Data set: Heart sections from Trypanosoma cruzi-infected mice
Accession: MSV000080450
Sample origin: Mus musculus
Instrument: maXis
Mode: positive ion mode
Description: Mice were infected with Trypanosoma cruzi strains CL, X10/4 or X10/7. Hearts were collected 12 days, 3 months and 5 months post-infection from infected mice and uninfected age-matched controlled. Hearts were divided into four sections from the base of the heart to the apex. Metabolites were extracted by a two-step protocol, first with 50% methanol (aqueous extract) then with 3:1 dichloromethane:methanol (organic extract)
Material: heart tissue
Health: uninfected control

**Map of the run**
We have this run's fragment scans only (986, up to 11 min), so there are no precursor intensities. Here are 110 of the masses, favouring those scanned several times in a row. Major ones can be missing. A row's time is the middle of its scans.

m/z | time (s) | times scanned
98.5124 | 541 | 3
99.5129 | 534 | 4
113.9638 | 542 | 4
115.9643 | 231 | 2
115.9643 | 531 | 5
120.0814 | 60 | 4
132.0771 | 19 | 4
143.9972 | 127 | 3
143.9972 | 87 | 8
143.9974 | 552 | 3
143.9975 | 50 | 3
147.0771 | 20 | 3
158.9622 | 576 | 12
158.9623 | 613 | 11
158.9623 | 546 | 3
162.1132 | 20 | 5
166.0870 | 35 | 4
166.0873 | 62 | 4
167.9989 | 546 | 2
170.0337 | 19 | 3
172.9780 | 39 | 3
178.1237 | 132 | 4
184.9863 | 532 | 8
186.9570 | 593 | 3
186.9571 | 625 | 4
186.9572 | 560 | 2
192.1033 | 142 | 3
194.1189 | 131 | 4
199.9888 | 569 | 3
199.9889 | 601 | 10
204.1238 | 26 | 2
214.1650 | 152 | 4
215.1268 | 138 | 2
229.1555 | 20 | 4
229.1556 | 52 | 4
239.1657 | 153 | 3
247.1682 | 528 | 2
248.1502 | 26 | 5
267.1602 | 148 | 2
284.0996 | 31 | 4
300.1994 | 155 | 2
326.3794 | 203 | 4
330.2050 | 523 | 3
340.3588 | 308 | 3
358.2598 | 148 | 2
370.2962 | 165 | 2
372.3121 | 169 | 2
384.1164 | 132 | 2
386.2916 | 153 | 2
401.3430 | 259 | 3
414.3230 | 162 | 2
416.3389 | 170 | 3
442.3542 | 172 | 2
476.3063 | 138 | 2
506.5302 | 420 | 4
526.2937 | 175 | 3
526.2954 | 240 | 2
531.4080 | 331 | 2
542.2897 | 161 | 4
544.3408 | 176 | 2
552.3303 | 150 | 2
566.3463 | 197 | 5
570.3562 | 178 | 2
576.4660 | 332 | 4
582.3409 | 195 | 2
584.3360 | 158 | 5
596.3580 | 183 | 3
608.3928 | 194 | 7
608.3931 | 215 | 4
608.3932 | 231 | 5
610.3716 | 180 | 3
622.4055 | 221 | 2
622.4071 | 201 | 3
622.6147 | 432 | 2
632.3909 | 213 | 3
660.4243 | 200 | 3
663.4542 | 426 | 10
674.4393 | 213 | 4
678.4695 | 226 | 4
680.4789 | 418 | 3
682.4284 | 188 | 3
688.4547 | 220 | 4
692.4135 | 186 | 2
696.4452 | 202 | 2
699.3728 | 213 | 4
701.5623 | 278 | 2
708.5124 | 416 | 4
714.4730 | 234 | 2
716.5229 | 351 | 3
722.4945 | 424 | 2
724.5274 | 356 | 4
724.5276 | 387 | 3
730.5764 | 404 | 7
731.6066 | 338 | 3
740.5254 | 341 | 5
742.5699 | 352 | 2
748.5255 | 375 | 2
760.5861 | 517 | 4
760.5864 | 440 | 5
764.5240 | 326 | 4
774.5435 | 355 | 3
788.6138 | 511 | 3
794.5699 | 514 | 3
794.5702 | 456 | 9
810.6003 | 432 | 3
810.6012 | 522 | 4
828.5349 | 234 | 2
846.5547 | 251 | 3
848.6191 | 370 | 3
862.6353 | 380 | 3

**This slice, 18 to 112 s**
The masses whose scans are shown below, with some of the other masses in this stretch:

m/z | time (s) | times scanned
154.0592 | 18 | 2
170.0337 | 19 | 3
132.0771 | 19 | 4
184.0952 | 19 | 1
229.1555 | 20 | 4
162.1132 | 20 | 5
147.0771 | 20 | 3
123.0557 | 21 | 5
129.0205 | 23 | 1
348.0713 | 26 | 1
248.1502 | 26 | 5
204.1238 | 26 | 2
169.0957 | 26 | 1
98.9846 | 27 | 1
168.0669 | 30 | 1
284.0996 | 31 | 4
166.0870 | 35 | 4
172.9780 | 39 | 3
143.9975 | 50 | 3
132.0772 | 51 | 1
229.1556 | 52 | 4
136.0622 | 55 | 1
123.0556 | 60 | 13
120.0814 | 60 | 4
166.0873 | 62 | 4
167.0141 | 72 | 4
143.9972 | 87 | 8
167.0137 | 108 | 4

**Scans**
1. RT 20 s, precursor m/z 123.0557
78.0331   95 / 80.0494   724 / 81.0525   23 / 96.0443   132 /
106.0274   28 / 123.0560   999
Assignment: [M+H]+ of C6H6N2O: Nicotinamide, NC(=O)c1cccnc1.
Peak formulas, by exact mass: 123.0560: C6H7N2O+ (precursor); 96.0443: C5H6NO+; 80.0494: C5H6N+; 78.0331: C5H4N+
Chance of each structure for C6H6N2O [M+H]+: Nicotinamide, NC(=O)c1cccnc1, p=0.91; something else, p=0.09

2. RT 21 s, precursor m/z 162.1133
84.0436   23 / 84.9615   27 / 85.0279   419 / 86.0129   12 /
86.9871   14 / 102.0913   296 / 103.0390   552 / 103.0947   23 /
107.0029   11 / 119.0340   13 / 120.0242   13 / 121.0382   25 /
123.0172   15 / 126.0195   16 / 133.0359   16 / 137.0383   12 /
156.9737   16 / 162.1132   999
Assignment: Composition C7H16NO3+; not identified further.
Peak formulas, by exact mass: 162.1132: C7H16NO3+ (precursor); 103.0390: C4H7O3+; 102.0913: C5H12NO+; 85.0279: C4H5O2+; 84.0436: C4H6NO+

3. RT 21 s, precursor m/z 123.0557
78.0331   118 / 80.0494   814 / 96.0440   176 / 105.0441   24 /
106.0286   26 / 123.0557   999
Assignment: [M+H]+ of C6H6N2O: Nicotinamide, NC(=O)c1cccnc1. Class: Pyridines and derivatives.
Peak formulas, by exact mass: 123.0557: C6H7N2O+ (precursor); 96.0440: C5H6NO+; 80.0494: C5H6N+; 78.0331: C5H4N+
Chance of each structure for C6H6N2O [M+H]+: Nicotinamide, NC(=O)c1cccnc1, p=0.90; something else, p=0.10

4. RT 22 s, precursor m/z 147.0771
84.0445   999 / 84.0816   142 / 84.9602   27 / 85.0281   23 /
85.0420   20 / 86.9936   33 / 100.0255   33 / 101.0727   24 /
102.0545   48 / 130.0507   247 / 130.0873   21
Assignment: C5H10N2O3, seen as [M+H]+. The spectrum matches Glutamine, N=C(O)CCC(N)C(=O)O (MSI level 2).
Peak formulas, by exact mass: 130.0507: C5H8NO3+; 102.0545: C4H8NO2+; 85.0281: C4H5O2+; 84.0445: C4H6NO+

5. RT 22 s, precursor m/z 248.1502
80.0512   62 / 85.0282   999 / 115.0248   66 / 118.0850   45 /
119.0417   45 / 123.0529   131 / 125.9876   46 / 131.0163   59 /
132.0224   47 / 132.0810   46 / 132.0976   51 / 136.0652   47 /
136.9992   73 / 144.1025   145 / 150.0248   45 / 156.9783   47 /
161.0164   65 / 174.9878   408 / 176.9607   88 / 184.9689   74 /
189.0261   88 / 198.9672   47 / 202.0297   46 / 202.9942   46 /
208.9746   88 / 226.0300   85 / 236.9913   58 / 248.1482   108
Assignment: Fragments are those of a acylcarnitine. Mass fits CAR 4:0;O, C11H21NO5, as [M+H]+. Only the carbons, unsaturation and extra oxygens of the chain are known.
Peak formulas, by exact mass: 248.1482: C11H22NO5+ (precursor); 144.1025: C7H14NO2+; 132.0810: C9H10N+; 85.0282: C4H5O2+

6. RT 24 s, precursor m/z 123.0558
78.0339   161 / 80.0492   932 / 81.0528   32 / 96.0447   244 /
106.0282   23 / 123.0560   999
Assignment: [M+H]+ of C6H6N2O: Nicotinamide, NC(=O)c1cccnc1. Class: Pyridines and derivatives.
Peak formulas, by exact mass: 123.0560: C6H7N2O+ (precursor); 96.0447: C5H6NO+; 80.0492: C5H6N+; 78.0339: C5H4N+
Chance of each structure for C6H6N2O [M+H]+: Nicotinamide, NC(=O)c1cccnc1, p=0.91; something else, p=0.09

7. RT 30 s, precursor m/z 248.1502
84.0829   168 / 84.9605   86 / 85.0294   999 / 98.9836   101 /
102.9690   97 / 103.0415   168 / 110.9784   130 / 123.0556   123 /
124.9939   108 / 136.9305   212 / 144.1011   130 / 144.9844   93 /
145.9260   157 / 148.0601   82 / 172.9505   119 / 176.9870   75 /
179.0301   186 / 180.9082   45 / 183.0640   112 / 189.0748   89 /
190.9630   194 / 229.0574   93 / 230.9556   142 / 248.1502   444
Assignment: Level 3: CAR 4:0;O | C11H21NO5 | [M+H]+.
Peak formulas, by exact mass: 248.1502: C11H22NO5+ (precursor); 189.0748: C8H13O5+; 148.0601: C5H10NO4+; 144.1011: C7H14NO2+; 103.0415: C7H5N+•; 85.0294: C4H5O2+

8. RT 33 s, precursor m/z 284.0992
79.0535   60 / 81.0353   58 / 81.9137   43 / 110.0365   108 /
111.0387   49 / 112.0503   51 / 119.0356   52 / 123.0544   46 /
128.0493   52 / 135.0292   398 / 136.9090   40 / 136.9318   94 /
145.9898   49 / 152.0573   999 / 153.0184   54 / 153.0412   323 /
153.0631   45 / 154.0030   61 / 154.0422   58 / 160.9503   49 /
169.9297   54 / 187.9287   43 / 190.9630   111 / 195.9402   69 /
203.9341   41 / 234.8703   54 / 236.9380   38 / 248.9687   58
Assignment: C10H14N5O5+; most likely C10H13N5O5 as [M+H]+. No structure assigned.
Peak formulas, by exact mass: 153.0412: C5H5N4O2+; 153.0184: C7H5O4+; 152.0573: C5H6N5O+; 123.0544: C6H7N2O+; 119.0356: C5H3N4+; 112.0503: C4H6N3O+; 110.0365: C6H6O2+•; 79.0535: C6H7+
Chance of each structure for C10H13N5O5 [M+H]+: Guanosine, Nc1nc2c(ncn2C2OC(CO)C(O)C2O)c(=O)[nH]1, p=0.40; something else, p=0.60

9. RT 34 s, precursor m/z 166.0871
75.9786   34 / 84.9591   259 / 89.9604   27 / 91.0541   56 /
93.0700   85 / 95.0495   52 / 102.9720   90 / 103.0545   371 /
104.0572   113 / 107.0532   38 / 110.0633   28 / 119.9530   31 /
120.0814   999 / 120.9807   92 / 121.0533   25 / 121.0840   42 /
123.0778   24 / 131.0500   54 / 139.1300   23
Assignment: [M+H]+ of C9H11NO2: Phenylalanine, NC(Cc1ccccc1)C(=O)O.
Peak formulas, by exact mass: 131.0500: C9H7O+; 120.0814: C8H10N+ phenylalanine immonium; 103.0545: C8H7+; 95.0495: C6H7O+; 93.0700: C7H9+ (piece *Cc1ccccc1); 91.0541: C7H7+ benzyl/tropylium
Chance of each structure for C9H11NO2 [M+H]+: Phenylalanine, NC(Cc1ccccc1)C(=O)O, p=0.91; something else, p=0.09

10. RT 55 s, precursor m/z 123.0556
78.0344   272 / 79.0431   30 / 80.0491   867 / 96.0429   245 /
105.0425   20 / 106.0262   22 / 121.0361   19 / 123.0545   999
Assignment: [M+H]+ of C6H6N2O: Nicotinamide, NC(=O)c1cccnc1.
Peak formulas, by exact mass: 123.0545: C6H7N2O+ (precursor); 80.0491: C5H6N+; 78.0344: C5H4N+
Chance of each structure for C6H6N2O [M+H]+: Nicotinamide, NC(=O)c1cccnc1, p=0.91; something else, p=0.09

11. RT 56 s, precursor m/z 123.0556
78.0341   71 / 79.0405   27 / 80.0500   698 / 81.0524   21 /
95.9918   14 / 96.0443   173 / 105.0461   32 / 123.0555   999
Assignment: [M+H]+ of C6H6N2O: Nicotinamide, NC(=O)c1cccnc1. Class: Pyridines and derivatives.
Peak formulas, by exact mass: 123.0555: C6H7N2O+ (precursor); 96.0443: C5H6NO+; 80.0500: C5H6N+; 78.0341: C5H4N+
Chance of each structure for C6H6N2O [M+H]+: Nicotinamide, NC(=O)c1cccnc1, p=0.90; something else, p=0.10

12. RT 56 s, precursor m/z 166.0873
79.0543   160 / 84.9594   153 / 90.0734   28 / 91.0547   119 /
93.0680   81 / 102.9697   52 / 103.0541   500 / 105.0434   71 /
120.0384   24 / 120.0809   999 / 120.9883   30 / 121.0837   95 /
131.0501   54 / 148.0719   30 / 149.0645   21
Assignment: Level 2: Phenylalanine | C9H11NO2 | [M+H]+ | NC(Cc1ccccc1)C(=O)O No standard was run, so an isomer is possible.
Peak formulas, by exact mass: 120.0809: C8H10N+ phenylalanine immonium; 103.0541: C8H7+; 91.0547: C7H7+ benzyl/tropylium; 79.0543: C6H7+ (piece *c1ccccc1)

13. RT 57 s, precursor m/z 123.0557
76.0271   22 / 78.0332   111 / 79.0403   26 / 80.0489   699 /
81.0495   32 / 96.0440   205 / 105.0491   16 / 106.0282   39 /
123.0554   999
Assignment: [M+H]+ of C6H6N2O: Nicotinamide, NC(=O)c1cccnc1.
Peak formulas, by exact mass: 123.0554: C6H7N2O+ (precursor); 106.0282: C6H4NO+; 96.0440: C5H6NO+; 80.0489: C5H6N+; 78.0332: C5H4N+
Chance of each structure for C6H6N2O [M+H]+: Nicotinamide, NC(=O)c1cccnc1, p=0.91; something else, p=0.09

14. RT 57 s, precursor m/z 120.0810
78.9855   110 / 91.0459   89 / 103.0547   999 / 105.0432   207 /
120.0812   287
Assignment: Composition C8H10N+; not identified further. May be an in-source fragment.
Peak formulas, by exact mass: 120.0812: C8H10N+ (precursor); 103.0547: C8H7+

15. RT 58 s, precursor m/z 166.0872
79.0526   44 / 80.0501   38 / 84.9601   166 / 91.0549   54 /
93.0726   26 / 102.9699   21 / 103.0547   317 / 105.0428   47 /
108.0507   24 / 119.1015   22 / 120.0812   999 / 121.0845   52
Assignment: [M+H]+ of Phenylalanine (C9H11NO2); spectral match. NC(Cc1ccccc1)C(=O)O.
Peak formulas, by exact mass: 120.0812: C8H10N+ phenylalanine immonium; 103.0547: C8H7+; 91.0549: C7H7+ benzyl/tropylium

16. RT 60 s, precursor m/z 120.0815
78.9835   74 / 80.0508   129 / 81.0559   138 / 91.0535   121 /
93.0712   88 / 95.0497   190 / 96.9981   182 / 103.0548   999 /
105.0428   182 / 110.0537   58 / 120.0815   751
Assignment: Composition C8H10N+; not identified further. May be an in-source fragment.
Peak formulas, by exact mass: 120.0815: C8H10N+ (precursor); 103.0548: C8H7+; 91.0535: C7H7+

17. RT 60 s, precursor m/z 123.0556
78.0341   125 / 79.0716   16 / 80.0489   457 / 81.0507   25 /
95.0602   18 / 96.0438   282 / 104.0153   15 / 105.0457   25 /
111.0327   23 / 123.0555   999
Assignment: [M+H]+ of C6H6N2O: Nicotinamide, NC(=O)c1cccnc1.
Peak formulas, by exact mass: 123.0555: C6H7N2O+ (precursor); 105.0457: C6H5N2+; 96.0438: C5H6NO+; 80.0489: C5H6N+; 78.0341: C5H4N+
Chance of each structure for C6H6N2O [M+H]+: Nicotinamide, NC(=O)c1cccnc1, p=0.90; something else, p=0.10

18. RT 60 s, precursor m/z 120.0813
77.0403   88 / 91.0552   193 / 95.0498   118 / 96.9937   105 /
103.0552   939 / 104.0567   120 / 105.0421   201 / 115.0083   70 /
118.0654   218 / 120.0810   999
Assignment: Composition C8H10N+; not identified further. May be an in-source fragment.
Peak formulas, by exact mass: 120.0810: C8H10N+ (precursor); 103.0552: C8H7+; 91.0552: C7H7+

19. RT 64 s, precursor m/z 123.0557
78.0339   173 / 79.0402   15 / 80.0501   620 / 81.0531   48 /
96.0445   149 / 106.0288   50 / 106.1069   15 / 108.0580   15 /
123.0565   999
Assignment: [M+H]+ of C6H6N2O: Nicotinamide, NC(=O)c1cccnc1. Class: Pyridines and derivatives.
Peak formulas, by exact mass: 123.0565: C6H7N2O+ (precursor); 106.0288: C6H4NO+; 96.0445: C5H6NO+; 80.0501: C5H6N+; 78.0339: C5H4N+
Chance of each structure for C6H6N2O [M+H]+: Nicotinamide, NC(=O)c1cccnc1, p=0.91; something else, p=0.09

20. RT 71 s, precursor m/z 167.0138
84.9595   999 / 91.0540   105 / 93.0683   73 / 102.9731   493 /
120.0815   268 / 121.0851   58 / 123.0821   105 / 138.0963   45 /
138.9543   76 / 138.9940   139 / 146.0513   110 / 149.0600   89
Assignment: Likely calcium adduct ion: CaC5H7N2O2+. This scan alone may not settle the call.

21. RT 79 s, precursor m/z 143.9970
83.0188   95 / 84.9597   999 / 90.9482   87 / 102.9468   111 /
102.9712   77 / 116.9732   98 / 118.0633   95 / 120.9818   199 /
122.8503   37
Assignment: Likely inorganic or metal-containing ion.

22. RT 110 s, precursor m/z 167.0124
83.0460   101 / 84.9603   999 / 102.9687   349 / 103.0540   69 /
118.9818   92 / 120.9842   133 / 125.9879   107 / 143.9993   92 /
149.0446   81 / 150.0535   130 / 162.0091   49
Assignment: Likely calcium adduct ion: CaC5H7N2O2+.

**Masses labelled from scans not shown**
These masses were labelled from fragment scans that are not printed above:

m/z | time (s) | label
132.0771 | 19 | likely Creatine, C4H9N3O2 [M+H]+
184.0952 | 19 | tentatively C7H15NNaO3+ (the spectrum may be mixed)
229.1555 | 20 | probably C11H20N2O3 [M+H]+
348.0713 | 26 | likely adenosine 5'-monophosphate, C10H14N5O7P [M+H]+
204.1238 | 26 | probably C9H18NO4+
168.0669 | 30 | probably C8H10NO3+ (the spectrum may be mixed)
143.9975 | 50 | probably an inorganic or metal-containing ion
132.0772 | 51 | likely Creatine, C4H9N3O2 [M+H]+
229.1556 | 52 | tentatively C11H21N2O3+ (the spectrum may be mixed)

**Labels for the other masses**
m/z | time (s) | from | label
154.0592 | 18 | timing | probably [M+Na]+ of the molecule that gives 132.0771 (likely Creatine)
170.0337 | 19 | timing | probably [M+K]+ of the molecule that gives 132.0771 (likely Creatine)
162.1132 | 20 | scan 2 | C7H16NO3+
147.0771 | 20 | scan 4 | putatively Glutamine, C5H10N2O3 [M+H]+
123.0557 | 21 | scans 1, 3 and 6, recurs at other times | Nicotinamide, C6H6N2O [M+H]+ (perhaps background, or a peak's tail)
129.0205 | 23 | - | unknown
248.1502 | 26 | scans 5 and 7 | CAR 4:0;O, C11H21NO5 [M+H]+
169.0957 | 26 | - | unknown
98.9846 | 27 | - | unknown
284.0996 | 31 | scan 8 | probably C10H13N5O5 [M+H]+
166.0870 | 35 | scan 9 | Phenylalanine, C9H11NO2 [M+H]+
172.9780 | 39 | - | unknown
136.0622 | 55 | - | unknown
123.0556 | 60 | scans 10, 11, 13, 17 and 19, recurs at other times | Nicotinamide, C6H6N2O [M+H]+ (perhaps background, or a peak's tail)
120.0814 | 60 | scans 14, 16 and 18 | C8H10N+
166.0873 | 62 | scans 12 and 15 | putatively Phenylalanine, C9H11NO2 [M+H]+
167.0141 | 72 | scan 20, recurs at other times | probably a calcium adduct ion (perhaps background, or a peak's tail)
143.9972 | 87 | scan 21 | probably an inorganic or metal-containing ion
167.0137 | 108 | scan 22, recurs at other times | probably a calcium adduct ion (perhaps background, or a peak's tail)

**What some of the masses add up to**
- At 19 s, 3 masses probably come from one molecule, likely Creatine (C4H9N3O2): 132.0771 [M+H]+, 154.0592 [M+Na]+ and 170.0337 [M+K]+.